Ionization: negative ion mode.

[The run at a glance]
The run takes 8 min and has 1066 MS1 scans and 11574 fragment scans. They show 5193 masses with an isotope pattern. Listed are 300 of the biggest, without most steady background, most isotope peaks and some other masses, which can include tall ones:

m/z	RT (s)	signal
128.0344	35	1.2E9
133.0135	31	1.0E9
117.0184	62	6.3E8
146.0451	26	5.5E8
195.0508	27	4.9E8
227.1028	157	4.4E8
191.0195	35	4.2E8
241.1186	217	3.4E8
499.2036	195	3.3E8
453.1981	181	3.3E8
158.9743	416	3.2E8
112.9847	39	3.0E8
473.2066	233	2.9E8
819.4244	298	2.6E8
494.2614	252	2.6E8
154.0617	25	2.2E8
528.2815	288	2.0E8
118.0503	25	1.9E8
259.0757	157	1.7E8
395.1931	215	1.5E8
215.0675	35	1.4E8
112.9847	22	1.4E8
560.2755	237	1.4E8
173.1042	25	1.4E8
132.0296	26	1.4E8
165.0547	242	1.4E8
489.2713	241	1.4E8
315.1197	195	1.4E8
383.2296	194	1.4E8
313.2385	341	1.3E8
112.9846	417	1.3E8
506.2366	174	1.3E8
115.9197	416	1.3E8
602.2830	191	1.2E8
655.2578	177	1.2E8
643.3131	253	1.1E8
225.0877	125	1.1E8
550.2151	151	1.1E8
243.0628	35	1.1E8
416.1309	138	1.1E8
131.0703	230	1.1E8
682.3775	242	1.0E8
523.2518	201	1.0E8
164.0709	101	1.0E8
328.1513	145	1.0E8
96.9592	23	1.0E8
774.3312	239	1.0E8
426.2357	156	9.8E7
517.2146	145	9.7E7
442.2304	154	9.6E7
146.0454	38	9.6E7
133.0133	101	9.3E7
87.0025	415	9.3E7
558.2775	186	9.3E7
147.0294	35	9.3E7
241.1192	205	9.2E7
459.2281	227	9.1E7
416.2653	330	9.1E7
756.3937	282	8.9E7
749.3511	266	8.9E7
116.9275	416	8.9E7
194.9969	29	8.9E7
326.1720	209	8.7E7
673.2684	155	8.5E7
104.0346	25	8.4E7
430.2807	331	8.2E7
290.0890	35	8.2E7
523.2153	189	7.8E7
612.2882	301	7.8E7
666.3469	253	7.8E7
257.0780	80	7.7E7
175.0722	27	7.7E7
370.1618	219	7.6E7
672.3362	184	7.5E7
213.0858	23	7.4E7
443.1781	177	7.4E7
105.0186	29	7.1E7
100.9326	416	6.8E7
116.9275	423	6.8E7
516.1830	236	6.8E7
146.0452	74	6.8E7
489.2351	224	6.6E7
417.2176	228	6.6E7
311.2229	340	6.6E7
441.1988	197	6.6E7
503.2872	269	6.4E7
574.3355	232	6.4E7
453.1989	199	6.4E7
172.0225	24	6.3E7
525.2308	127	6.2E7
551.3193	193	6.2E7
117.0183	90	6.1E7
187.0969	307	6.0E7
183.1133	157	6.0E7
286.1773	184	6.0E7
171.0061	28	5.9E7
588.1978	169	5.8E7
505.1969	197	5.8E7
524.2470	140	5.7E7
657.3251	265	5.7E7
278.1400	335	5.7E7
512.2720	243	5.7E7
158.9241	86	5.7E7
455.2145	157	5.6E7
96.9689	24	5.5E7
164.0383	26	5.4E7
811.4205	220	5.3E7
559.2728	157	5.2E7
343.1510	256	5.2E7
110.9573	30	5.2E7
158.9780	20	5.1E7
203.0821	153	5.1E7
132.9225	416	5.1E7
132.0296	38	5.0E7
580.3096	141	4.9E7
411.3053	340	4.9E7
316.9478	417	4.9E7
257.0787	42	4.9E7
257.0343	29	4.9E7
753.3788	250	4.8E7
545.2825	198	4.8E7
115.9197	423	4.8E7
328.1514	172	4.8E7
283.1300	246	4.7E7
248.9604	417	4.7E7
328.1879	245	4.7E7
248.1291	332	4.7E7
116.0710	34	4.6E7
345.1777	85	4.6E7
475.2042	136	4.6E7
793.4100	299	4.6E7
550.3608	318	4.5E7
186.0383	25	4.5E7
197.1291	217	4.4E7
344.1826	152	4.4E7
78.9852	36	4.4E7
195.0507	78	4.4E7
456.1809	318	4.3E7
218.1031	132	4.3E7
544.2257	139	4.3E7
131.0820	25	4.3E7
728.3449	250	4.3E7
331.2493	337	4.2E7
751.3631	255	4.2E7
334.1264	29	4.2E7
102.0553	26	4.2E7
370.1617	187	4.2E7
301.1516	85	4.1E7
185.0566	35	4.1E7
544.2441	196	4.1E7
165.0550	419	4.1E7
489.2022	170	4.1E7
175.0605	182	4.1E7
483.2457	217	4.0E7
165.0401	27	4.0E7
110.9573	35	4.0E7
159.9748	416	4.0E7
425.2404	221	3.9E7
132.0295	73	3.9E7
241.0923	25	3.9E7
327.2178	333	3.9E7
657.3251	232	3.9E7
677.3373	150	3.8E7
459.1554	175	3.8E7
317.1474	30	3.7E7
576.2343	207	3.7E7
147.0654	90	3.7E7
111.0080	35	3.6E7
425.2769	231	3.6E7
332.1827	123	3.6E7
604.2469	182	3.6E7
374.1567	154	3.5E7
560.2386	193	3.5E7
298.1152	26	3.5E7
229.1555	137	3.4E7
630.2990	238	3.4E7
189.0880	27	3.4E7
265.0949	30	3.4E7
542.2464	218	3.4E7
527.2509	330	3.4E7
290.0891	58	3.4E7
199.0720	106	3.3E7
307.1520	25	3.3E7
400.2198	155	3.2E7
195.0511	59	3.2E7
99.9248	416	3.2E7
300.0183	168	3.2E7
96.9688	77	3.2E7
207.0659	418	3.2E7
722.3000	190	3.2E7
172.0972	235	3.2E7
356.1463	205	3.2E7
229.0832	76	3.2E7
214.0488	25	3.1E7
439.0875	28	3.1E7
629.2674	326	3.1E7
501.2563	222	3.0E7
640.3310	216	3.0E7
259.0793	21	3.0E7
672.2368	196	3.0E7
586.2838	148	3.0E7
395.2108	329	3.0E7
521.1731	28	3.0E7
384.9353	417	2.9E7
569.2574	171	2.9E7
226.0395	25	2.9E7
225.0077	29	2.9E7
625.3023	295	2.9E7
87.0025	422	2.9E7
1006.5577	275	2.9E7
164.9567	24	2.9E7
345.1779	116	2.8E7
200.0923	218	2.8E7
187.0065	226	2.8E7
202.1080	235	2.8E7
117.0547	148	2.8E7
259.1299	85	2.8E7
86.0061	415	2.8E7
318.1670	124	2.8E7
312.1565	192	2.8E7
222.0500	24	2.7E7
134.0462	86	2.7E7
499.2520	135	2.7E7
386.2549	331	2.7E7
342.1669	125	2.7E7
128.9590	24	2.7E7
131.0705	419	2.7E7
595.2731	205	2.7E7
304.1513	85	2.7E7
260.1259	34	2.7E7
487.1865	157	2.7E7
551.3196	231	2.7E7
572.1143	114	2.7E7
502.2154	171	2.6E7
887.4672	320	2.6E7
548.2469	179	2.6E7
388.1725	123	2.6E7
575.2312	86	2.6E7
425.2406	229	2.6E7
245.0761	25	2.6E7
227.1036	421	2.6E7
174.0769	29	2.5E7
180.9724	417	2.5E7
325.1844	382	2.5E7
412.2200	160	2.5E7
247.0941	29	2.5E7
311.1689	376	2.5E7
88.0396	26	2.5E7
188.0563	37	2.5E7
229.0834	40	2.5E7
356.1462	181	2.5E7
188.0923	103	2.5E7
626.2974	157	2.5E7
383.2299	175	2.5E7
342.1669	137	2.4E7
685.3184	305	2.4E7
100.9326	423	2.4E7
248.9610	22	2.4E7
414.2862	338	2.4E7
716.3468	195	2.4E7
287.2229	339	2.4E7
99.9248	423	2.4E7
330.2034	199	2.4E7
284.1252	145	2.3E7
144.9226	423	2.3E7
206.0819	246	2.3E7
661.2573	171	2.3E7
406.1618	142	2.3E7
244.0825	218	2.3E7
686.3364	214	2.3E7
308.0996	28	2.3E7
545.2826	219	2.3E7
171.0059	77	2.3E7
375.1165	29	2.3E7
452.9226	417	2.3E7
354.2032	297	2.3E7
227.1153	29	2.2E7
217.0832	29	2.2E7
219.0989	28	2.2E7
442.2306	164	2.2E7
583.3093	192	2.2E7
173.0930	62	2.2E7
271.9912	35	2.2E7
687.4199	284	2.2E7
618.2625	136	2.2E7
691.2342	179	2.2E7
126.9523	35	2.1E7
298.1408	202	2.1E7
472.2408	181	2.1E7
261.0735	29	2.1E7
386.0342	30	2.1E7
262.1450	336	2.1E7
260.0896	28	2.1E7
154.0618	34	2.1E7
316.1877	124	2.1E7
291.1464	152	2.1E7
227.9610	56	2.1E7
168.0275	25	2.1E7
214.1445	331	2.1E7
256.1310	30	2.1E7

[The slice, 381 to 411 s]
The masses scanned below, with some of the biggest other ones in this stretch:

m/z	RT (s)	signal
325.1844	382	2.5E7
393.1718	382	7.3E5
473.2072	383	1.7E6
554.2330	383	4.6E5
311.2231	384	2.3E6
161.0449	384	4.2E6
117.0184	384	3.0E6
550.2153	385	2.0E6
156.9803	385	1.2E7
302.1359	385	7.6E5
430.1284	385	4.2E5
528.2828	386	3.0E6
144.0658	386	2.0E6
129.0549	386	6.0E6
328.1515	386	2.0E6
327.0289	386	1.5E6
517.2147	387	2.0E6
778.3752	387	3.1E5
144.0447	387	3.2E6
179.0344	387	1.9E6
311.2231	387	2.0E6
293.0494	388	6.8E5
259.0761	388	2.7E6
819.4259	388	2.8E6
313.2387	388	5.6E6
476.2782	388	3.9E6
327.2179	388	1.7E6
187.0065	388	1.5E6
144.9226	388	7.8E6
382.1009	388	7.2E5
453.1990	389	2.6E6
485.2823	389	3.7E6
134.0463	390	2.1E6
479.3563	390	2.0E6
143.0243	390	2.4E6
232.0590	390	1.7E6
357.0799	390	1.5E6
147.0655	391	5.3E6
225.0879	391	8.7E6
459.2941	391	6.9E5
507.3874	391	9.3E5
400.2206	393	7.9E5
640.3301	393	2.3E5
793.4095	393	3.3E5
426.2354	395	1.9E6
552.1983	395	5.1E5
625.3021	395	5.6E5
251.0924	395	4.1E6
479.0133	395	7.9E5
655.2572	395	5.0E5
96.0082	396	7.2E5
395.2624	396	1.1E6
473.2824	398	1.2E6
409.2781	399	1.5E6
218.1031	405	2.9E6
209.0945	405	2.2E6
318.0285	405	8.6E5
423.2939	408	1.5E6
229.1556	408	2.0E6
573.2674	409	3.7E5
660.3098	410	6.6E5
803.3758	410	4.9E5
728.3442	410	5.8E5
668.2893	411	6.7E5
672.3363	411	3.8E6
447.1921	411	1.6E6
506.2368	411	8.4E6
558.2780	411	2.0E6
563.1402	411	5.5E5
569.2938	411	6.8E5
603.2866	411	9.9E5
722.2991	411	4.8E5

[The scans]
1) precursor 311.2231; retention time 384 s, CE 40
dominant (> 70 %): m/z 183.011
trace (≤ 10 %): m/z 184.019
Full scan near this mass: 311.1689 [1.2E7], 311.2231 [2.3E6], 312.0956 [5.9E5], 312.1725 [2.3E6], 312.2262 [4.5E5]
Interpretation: The ion is C18H31O4-. The spectrum may be mixed.

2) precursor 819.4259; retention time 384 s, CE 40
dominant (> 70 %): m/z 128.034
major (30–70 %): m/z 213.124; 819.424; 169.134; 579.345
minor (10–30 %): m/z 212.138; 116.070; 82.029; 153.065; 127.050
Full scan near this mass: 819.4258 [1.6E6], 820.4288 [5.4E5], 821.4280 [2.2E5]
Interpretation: C38H59N8O12-; most likely C38H60N8O12 as [M-H]-. No structure assigned. Estimated probability 0.75. Likely class: Polypeptides.
Assigned peaks: 819.424 precursor | 213.124 C10H17N2O3- | 212.138 C10H18N3O2- | 169.134 C9H17N2O- | 153.065 C7H9N2O2- | 128.034 C5H6NO3- | 127.050 C5H7N2O2- | 116.070 C5H10NO2- | 82.029 C4H4NO-

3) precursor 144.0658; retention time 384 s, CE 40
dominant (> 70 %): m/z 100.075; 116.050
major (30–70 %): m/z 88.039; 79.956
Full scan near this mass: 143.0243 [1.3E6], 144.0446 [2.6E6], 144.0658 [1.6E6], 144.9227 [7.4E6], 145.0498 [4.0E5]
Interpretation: Ion formula probably C6H10NO3-. Estimated probability 0.52. The spectrum may be mixed.
Assigned peaks: 100.075 C5H10NO- (CO2 lost) | 88.039 C3H6NO2- (C3H4O lost)

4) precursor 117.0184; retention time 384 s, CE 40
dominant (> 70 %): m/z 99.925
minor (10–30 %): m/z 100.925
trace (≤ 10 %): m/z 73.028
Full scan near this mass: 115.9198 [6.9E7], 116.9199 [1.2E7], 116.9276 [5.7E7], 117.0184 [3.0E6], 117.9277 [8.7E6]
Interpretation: The ion is C4H5O4-. The spectrum may be mixed.

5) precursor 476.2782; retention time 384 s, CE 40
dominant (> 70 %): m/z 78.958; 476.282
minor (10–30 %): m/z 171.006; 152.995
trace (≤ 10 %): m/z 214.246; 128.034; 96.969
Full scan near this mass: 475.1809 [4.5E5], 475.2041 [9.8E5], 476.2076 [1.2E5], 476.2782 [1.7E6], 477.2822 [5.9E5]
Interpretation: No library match. Candidate ion formulas, none certain: C23H43NO7P- 0.83. If right, neutral C23H44NO7P, [M-H]-. Under C23H43NO7P-: assigned product ions: 171.006 C3H8O6P-, 152.995 C3H6O5P-, 128.034 C5H6NO3-, 96.969 H2O4P-, 78.958 O3P-.

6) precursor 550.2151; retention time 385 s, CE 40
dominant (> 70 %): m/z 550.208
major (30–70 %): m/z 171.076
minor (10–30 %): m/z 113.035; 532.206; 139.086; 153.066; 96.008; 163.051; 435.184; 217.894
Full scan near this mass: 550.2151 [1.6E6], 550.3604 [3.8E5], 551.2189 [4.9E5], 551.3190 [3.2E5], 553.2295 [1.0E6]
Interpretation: [M-H]- of C24H33N5O10; a weak lead is CC(NC(=O)C(N)CC(=O)O)C(=O)NC(Cc1ccc(O)cc1)C(=O)N1CCCC1C(=O)NC(CO)C(=O)O or something close to it. Estimated probability 0.51.
Assigned peaks: 550.208 precursor | 435.184 C20H27N4O7- | 171.076 C7H11N2O3- | 163.051 C8H7N2O2- | 153.066 C7H9N2O2- | 139.086 C7H11N2O- | 113.035 C4H5N2O2- | 96.008 C4H2NO2-
Structure candidates for C24H33N5O10 [M-H]-, most likely first: CC(NC(=O)C(N)CC(=O)O)C(=O)NC(Cc1ccc(O)cc1)C(=O)N1CCCC1C(=O)NC(CO)C(=O)O 21% | not listed 79%

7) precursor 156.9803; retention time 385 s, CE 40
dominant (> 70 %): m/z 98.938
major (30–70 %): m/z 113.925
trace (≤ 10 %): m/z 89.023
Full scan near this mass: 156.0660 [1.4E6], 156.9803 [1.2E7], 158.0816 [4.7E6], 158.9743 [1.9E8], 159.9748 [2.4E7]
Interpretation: Reads as inorganic or metal-containing ion. Estimated probability 0.80.

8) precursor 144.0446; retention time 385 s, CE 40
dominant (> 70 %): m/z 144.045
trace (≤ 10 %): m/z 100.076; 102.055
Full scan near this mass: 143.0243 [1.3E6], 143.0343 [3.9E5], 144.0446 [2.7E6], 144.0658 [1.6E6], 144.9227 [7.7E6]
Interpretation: C9H6NO-; most likely C9H7NO as [M-H]-. No structure assigned.

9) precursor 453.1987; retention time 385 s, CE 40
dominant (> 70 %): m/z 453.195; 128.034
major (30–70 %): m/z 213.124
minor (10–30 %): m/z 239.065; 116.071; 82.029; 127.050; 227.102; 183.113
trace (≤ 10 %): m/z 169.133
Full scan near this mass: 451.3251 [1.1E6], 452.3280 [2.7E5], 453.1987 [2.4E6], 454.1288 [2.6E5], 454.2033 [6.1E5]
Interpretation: Likely magnesium adduct ion: MgC18H36NO8Cl-. Estimated probability 0.52.

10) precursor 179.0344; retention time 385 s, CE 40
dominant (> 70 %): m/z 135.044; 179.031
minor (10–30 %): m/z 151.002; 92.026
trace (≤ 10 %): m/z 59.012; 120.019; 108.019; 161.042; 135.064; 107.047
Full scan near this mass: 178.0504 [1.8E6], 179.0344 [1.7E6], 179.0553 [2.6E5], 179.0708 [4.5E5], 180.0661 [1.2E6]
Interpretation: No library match. Candidate ion formulas, none certain: C9H7O4- 0.94. If right, neutral C9H8O4, [M-H]-. Losses from the precursor: C2H4 to 151.002, CO2 to 135.044.

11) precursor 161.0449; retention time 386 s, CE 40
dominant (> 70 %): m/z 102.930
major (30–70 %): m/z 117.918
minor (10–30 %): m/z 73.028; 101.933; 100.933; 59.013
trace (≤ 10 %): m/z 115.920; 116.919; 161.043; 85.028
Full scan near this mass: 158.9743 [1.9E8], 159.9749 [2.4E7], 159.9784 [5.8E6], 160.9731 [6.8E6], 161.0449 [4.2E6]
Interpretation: Ion formula probably C6H9O5-. Much of the strong signal is not assigned to this ion. The spectrum may be mixed.

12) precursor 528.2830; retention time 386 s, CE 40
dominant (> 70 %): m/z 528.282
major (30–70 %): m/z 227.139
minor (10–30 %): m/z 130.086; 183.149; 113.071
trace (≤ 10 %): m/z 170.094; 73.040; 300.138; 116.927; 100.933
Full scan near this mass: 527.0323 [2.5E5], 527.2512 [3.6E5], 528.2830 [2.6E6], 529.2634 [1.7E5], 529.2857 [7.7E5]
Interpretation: C27H38N5O6-; most likely C27H39N5O6 as [M-H]-. No structure assigned. Estimated probability 0.98. Likely class: Polypeptides.
Assigned peaks: 528.282 precursor | 227.139 C11H19N2O3- | 183.149 C10H19N2O- | 130.086 C6H12NO2- | 113.071 C5H9N2O- | 73.040 C2H5N2O-
Structure candidates for C27H39N5O6 [M-H]-, most likely first: CC(C)CC(NC(=O)C1CCCN1C(=O)C(Cc1ccccc1)NC(=O)C1CCCN1C(=O)CN)C(=O)O 16% | CCC(C)C(NC(=O)C1CCCN1C(=O)C(Cc1ccccc1)NC(=O)C1CCCN1C(=O)CN)C(=O)O 8% | not listed 76%

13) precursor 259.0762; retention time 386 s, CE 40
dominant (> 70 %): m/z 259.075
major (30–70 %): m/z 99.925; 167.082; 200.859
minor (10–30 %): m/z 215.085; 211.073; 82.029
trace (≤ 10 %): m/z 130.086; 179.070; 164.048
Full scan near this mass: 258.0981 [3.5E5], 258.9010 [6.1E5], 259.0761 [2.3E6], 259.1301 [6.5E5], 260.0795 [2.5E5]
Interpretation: Ion formula probably C10H15N2O4S-.

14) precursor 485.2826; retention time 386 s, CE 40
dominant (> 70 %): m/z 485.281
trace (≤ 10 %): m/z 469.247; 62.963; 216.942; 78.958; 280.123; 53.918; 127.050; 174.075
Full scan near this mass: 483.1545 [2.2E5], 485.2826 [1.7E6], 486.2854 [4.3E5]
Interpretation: Tentatively CC(C)(C)c1cc2c(c(C(C)(C)C)c1)OP(=O)(O)Oc1c(cc(C(C)(C)C)cc1C(C)(C)C)C2 (C29H43O4P, [M-H]-). Estimated probability 0.62. Likely class: Organic phosphoric acids and derivatives.
Assigned peaks: 485.281 precursor | 469.247 C28H38O4P- (CH4 lost) | 78.958 O3P-
Structure candidates for C29H43O4P [M-H]-, most likely first: CC(C)(C)c1cc2c(c(C(C)(C)C)c1)OP(=O)(O)Oc1c(cc(C(C)(C)C)cc1C(C)(C)C)C2 62% | not listed 38%

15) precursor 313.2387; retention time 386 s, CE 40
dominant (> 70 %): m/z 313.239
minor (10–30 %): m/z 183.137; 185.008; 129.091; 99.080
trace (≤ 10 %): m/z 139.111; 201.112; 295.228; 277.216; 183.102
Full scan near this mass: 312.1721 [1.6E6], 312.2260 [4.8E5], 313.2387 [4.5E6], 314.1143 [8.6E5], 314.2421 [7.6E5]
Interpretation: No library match. Formula: undetermined. Losses from the precursor: H2O to 295.228, 2 H2O to 277.216.

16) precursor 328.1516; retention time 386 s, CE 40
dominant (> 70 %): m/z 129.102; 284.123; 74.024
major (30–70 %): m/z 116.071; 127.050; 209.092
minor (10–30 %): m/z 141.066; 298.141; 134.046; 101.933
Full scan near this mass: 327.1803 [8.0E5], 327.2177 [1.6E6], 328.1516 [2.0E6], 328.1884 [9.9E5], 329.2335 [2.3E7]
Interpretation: C14H22N3O6-; most likely C14H23N3O6 as [M-H]-. No structure assigned. Estimated probability 0.83.
Assigned peaks: 298.141 C13H20N3O5- (CH2O lost) | 284.123 C12H18N3O5- (C2H4O lost) | 209.092 C10H13N2O3- | 141.066 C6H9N2O2- | 134.046 C4H8NO4- | 129.102 C6H13N2O- | 127.050 C5H7N2O2- | 116.071 C5H10NO2- | 74.024 C2H4NO2-
Structure candidates, most likely first: CC(C)C(NC(=O)C1CCC(=O)N1)C(=O)NC(C(=O)O)C(C)O as [M-H]- (in silico) 7% | Glu-Val-Thr, CC(C)C(NC(=O)C(N)CCC(=O)O)C(=O)NC(C(=O)O)C(C)O as [M-H-H2O]- 5% | not listed 88%

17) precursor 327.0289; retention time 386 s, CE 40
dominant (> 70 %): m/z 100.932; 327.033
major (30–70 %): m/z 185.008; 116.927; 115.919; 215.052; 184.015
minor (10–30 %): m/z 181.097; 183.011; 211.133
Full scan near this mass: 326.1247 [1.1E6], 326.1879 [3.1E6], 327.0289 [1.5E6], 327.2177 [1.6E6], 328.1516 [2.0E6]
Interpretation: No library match. Formula: undetermined. The spectrum may be mixed.

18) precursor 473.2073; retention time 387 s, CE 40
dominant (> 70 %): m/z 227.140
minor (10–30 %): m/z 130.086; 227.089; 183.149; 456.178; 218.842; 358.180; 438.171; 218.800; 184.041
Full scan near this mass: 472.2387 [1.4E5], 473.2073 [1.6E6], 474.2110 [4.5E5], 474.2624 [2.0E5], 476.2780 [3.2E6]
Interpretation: Likely magnesium adduct ion: MgC18H33N4O9-. Estimated probability 0.51.

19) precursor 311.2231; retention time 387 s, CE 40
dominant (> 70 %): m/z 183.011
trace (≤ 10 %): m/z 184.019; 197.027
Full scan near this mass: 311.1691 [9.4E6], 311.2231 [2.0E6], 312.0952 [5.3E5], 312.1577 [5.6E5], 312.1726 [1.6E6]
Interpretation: The ion is C18H31O4-. The spectrum may be mixed.

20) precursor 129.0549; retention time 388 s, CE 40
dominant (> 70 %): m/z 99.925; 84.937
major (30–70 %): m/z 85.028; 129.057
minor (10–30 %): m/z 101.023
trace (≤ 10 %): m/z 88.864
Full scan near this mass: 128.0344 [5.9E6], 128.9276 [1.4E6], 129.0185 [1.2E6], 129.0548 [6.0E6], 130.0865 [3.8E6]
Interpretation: Ion formula probably C6H9O3-. Another ion of the same compound would help confirm this.

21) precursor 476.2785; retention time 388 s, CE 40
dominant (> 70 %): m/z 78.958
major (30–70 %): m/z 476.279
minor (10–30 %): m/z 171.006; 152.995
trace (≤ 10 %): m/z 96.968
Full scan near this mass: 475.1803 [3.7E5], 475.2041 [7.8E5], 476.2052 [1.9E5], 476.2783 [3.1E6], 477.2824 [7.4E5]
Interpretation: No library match. Candidate ion formulas, none certain: C23H43NO7P- 0.86. If right, neutral C23H44NO7P, [M-H]-. Under C23H43NO7P-: fragments: 171.006 C3H8O6P-, 152.995 C3H6O5P-, 96.968 H2O4P-, 78.958 O3P-.

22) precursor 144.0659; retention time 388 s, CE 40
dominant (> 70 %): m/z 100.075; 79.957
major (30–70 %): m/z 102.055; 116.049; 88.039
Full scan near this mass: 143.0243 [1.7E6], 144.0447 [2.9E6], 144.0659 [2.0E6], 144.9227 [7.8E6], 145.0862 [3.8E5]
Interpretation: [M-H]- of C6H11NO3; a weak lead is 4-acetamidobutanoate, CC(=O)NCCCC(=O)O or something close to it. Estimated probability 0.50. The spectrum may be mixed.
Assigned peaks: 102.055 C4H8NO2- (C2H2O lost) | 100.075 C5H10NO- (CO2 lost) | 88.039 C3H6NO2- (C3H4O lost)
Structure candidates for C6H11NO3 [M-H]-, most likely first: 4-acetamidobutanoate, CC(=O)NCCCC(=O)O 39% | 2-acetamidobutanoic acid, CCC(NC(C)=O)C(=O)O 16% | not listed 45%

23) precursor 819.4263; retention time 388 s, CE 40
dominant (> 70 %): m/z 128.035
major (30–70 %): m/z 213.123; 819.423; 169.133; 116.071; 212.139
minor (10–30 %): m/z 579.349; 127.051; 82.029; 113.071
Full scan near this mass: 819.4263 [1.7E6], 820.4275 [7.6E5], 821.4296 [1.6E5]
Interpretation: C38H59N8O12-; most likely C38H60N8O12 as [M-H]-. No structure assigned. Estimated probability 0.75. Likely class: Polypeptides.
Assigned peaks: 819.423 precursor | 213.123 C10H17N2O3- | 212.139 C10H18N3O2- | 169.133 C9H17N2O- | 128.035 C5H6NO3- | 127.051 C5H7N2O2- | 116.071 C5H10NO2- | 113.071 C5H9N2O- | 82.029 C4H4NO-

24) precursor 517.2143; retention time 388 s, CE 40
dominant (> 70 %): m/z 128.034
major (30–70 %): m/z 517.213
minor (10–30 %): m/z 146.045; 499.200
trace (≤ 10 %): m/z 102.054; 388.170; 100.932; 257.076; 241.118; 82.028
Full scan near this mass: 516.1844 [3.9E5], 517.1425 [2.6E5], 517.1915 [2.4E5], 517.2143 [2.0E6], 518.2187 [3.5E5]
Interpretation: C21H33N4O11-; most likely C21H34N4O11 as [M-H]-. No structure assigned. Estimated probability 0.96.
Assigned peaks: 517.213 precursor | 499.200 C21H31N4O10- (H2O lost) | 388.170 C16H26N3O8- | 257.076 C10H13N2O6- | 241.118 C11H17N2O4- | 146.045 C5H8NO4- | 128.034 C5H6NO3- | 82.028 C4H4NO-

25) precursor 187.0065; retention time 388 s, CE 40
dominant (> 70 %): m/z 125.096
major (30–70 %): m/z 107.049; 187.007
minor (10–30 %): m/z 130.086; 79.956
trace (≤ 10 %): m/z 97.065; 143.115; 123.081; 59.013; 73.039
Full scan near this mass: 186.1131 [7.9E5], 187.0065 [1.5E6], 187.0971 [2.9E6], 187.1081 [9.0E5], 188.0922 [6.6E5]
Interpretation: C7H7O4S-; most likely C7H8O4S as [M-H]-. No structure assigned. The spectrum may be mixed.

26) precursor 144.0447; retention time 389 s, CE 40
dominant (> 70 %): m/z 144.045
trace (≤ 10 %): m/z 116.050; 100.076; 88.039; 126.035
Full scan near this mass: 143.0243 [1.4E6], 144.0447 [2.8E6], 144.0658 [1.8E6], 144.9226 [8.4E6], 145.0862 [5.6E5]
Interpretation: Ion formula probably C9H6NO-. This scan alone may not settle the call.

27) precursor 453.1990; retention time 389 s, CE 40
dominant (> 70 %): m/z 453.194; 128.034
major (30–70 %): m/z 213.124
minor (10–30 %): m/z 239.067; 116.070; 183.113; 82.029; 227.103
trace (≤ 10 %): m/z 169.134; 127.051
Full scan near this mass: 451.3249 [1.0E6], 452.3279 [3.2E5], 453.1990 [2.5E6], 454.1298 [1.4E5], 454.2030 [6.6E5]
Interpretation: Likely magnesium adduct ion: MgC18H36NO8Cl-. Estimated probability 0.52.

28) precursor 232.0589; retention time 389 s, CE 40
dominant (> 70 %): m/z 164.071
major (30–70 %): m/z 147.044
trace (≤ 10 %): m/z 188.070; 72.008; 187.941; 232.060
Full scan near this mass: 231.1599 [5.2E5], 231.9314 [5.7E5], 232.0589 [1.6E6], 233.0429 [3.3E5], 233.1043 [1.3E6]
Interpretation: Likely Phenylalanine, NC(Cc1ccccc1)C(=O)O (C9H11NO2, [M-H+HCOONa]-). Estimated probability 0.87. Likely class: Carboxylic acids and derivatives. Another ion of the same compound would help confirm this.
Assigned peaks: 164.071 C9H10NO2- (CHNaO2 lost) | 147.044 C9H7O2- (piece *C(Cc1ccccc1)C(=O)O) | 72.008 C2H2NO2-

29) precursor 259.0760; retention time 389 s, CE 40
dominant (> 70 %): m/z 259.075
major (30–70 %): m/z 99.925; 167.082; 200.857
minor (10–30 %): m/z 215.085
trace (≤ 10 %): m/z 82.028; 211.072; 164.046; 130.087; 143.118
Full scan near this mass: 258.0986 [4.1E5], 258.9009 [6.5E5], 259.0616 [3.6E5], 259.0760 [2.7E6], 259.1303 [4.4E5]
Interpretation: Ion formula probably C10H15N2O4S-. Estimated probability 0.80.
Assigned peaks: 259.075 precursor | 215.085 C9H15N2O2S- (CO2 lost) | 167.082 C8H11N2O2- (C2H4O2S lost) | 143.118 C7H15N2O- | 130.087 C6H12NO2- | 82.028 C4H4NO-

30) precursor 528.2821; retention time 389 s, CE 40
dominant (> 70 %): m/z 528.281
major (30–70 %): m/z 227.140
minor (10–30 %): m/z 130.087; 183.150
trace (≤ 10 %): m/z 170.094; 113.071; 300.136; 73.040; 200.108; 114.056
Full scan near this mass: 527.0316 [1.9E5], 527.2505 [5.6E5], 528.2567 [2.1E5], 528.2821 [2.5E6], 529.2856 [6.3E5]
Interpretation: C27H38N5O6-; most likely C27H39N5O6 as [M-H]-. No structure assigned. Estimated probability 0.99. Likely class: Polypeptides.
Assigned peaks: 528.281 precursor | 227.140 C11H19N2O3- | 183.150 C10H19N2O- | 130.087 C6H12NO2- | 114.056 C5H8NO2- | 113.071 C5H9N2O- | 73.040 C2H5N2O-
Structure candidates for C27H39N5O6 [M-H]-, most likely first: CC(C)CC(NC(=O)C1CCCN1C(=O)C(Cc1ccccc1)NC(=O)C1CCCN1C(=O)CN)C(=O)O 16% | CCC(C)C(NC(=O)C1CCCN1C(=O)C(Cc1ccccc1)NC(=O)C1CCCN1C(=O)CN)C(=O)O 8% | not listed 76%

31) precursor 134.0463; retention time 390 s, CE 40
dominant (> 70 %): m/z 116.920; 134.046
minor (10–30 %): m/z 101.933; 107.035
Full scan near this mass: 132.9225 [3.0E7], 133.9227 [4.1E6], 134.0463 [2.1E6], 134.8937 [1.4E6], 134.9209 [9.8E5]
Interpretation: The ion is C5H4N5-. Much of the strong signal is not assigned to this ion. The spectrum may be mixed.

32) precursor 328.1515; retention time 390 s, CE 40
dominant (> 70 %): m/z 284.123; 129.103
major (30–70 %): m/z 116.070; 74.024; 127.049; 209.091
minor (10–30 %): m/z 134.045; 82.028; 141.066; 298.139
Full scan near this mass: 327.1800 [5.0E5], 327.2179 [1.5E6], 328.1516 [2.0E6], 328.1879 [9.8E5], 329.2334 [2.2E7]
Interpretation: C14H22N3O6-; most likely C14H23N3O6 as [M-H]-. No structure assigned. Estimated probability 0.83.
Assigned peaks: 298.139 C13H20N3O5- (CH2O lost) | 284.123 C12H18N3O5- (C2H4O lost) | 209.091 C10H13N2O3- | 141.066 C6H9N2O2- | 134.045 C4H8NO4- | 129.103 C6H13N2O- | 127.049 C5H7N2O2- | 116.070 C5H10NO2- | 82.028 C4H4NO- | 74.024 C2H4NO2-
Structure candidates, most likely first: CC(C)C(NC(=O)C1CCC(=O)N1)C(=O)NC(C(=O)O)C(C)O as [M-H]- (in silico) 7% | Glu-Val-Thr, CC(C)C(NC(=O)C(N)CCC(=O)O)C(=O)NC(C(=O)O)C(C)O as [M-H-H2O]- 5% | not listed 88%

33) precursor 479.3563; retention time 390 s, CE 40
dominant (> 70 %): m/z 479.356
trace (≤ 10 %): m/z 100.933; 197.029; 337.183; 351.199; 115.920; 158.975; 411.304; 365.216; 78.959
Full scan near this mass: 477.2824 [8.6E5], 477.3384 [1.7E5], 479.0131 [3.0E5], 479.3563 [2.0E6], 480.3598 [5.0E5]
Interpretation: Ion formula probably C29H51O3S-.

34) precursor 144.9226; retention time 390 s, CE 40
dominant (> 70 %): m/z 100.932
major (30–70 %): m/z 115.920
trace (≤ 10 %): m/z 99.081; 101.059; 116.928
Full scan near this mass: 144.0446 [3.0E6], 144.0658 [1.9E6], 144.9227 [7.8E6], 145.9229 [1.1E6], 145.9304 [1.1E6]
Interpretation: Reads as inorganic or metal-containing ion. Estimated probability 0.80.

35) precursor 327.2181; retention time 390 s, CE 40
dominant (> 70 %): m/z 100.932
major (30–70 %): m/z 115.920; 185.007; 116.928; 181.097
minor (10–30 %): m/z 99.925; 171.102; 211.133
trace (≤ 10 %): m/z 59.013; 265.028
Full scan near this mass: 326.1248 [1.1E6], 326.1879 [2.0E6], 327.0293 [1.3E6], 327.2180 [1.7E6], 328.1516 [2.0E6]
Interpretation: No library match. Formula: undetermined. Fragments with one fitting formula: 59.013 C2H3O2-. The spectrum may be mixed.

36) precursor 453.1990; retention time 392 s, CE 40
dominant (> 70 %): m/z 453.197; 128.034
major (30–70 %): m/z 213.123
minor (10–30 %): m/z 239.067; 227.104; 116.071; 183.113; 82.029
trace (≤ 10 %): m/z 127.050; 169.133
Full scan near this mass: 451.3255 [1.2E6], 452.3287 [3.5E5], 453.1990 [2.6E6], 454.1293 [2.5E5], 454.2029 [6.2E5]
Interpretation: Likely magnesium adduct ion: MgC18H36NO8Cl-. Estimated probability 0.52.

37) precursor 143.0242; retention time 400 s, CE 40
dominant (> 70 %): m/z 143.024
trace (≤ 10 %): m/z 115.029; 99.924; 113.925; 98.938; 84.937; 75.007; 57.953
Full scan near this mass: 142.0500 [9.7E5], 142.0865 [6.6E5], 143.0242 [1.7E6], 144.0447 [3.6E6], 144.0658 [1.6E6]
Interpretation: C8H3N2O-; most likely C8H4N2O as [M-H]-. No structure assigned.

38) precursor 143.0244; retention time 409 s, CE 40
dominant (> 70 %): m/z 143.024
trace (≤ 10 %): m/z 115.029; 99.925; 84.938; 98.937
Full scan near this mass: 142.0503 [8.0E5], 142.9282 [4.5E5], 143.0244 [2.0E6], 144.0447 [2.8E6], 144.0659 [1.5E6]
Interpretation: C8H3N2O-; most likely C8H4N2O as [M-H]-. No structure assigned. Estimated probability 0.71.
Structure candidates for C8H4N2O [M-H]-, most likely first: 4-hydroxybenzene-1,2-dicarbonitrile, N#Cc1ccc(O)cc1C#N 5% | 2-(furan-2-ylmethylidene)propanedinitrile, N#CC(C#N)=Cc1ccco1 3% | 5-hydroxybenzene-1,3-dicarbonitrile, N#Cc1cc(O)cc(C#N)c1 3% | not listed 89%

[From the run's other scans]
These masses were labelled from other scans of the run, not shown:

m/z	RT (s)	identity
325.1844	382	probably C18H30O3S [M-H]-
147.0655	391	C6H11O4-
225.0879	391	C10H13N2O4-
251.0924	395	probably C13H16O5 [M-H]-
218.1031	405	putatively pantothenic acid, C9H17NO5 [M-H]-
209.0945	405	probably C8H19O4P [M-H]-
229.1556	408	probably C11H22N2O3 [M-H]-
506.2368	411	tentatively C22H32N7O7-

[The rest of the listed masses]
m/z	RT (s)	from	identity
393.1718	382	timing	probably [M-H+HCOONa]- of the molecule that gives 325.1844 (C18H30O3S)
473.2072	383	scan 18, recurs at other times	probably a magnesium adduct ion (perhaps background, or a peak's tail)
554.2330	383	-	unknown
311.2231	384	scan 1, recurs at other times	probably C18H31O4- (the spectrum may be mixed) (perhaps background, or a peak's tail)
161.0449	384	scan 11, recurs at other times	tentatively C6H9O5- (the spectrum may be mixed) (perhaps background, or a peak's tail)
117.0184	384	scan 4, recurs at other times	probably C4H5O4- (the spectrum may be mixed) (perhaps background, or a peak's tail)
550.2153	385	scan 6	tentatively CC(NC(=O)C(N)CC(=O)O)C(=O)NC(Cc1ccc(O)cc1)C(=O)N1CCCC1C(=O)NC(CO)C(=O)O or an isomer, C24H33N5O10 [M-H]-
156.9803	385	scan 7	probably an inorganic or metal-containing ion
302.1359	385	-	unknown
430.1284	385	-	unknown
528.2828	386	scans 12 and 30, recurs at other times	probably C27H39N5O6 [M-H]- (perhaps background, or a peak's tail)
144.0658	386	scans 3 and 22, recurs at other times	tentatively 4-acetamidobutanoate or an isomer, C6H11NO3 [M-H]- (the spectrum may be mixed) (perhaps background, or a peak's tail)
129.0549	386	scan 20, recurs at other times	tentatively C6H9O3- (perhaps background, or a peak's tail)
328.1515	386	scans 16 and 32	probably C14H23N3O6 [M-H]-
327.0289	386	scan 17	unknown
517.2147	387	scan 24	probably C21H34N4O11 [M-H]-
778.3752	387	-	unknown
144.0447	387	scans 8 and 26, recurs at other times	probably C9H7NO [M-H]- (perhaps background, or a peak's tail)
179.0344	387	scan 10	unknown
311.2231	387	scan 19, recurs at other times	probably C18H31O4- (the spectrum may be mixed) (perhaps background, or a peak's tail)
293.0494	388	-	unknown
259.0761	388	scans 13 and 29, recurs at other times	tentatively C10H15N2O4S- (perhaps background, or a peak's tail)
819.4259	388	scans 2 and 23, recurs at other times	probably C38H60N8O12 [M-H]- (perhaps background, or a peak's tail)
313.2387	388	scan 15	unknown
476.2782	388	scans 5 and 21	unknown
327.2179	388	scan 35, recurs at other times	unknown (perhaps background, or a peak's tail)
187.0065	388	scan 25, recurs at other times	probably C7H8O4S [M-H]- (the spectrum may be mixed) (perhaps background, or a peak's tail)
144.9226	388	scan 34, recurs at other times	probably an inorganic or metal-containing ion (perhaps background, or a peak's tail)
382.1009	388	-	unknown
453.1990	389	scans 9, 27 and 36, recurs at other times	probably a magnesium adduct ion (perhaps background, or a peak's tail)
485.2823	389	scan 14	tentatively CC(C)(C)c1cc2c(c(C(C)(C)C)c1)OP(=O)(O)Oc1c(cc(C(C)(C)C)cc1C(C)(C)C)C2, C29H43O4P [M-H]-, usually a lab contaminant
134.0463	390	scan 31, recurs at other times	probably C5H4N5- (the spectrum may be mixed) (perhaps background, or a peak's tail)
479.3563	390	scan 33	tentatively C29H51O3S-
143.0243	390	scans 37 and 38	probably C8H4N2O [M-H]-
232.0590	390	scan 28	likely Phenylalanine, C9H11NO2 [M-H+HCOONa]-
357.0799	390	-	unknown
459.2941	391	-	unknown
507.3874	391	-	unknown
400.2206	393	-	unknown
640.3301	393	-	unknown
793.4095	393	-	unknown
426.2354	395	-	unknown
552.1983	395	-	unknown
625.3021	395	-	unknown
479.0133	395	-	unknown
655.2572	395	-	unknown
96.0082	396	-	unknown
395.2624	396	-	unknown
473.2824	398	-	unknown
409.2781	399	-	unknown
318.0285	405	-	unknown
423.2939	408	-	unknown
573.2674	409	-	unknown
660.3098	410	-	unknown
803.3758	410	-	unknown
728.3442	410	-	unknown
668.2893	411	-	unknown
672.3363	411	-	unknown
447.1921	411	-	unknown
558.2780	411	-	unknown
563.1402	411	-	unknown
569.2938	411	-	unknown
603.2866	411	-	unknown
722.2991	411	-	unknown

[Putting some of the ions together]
- At 382 s, 2 masses probably come from one molecule, C18H30O3S: 325.1844 [M-H]- and 393.1718 [M-H+HCOONa]-.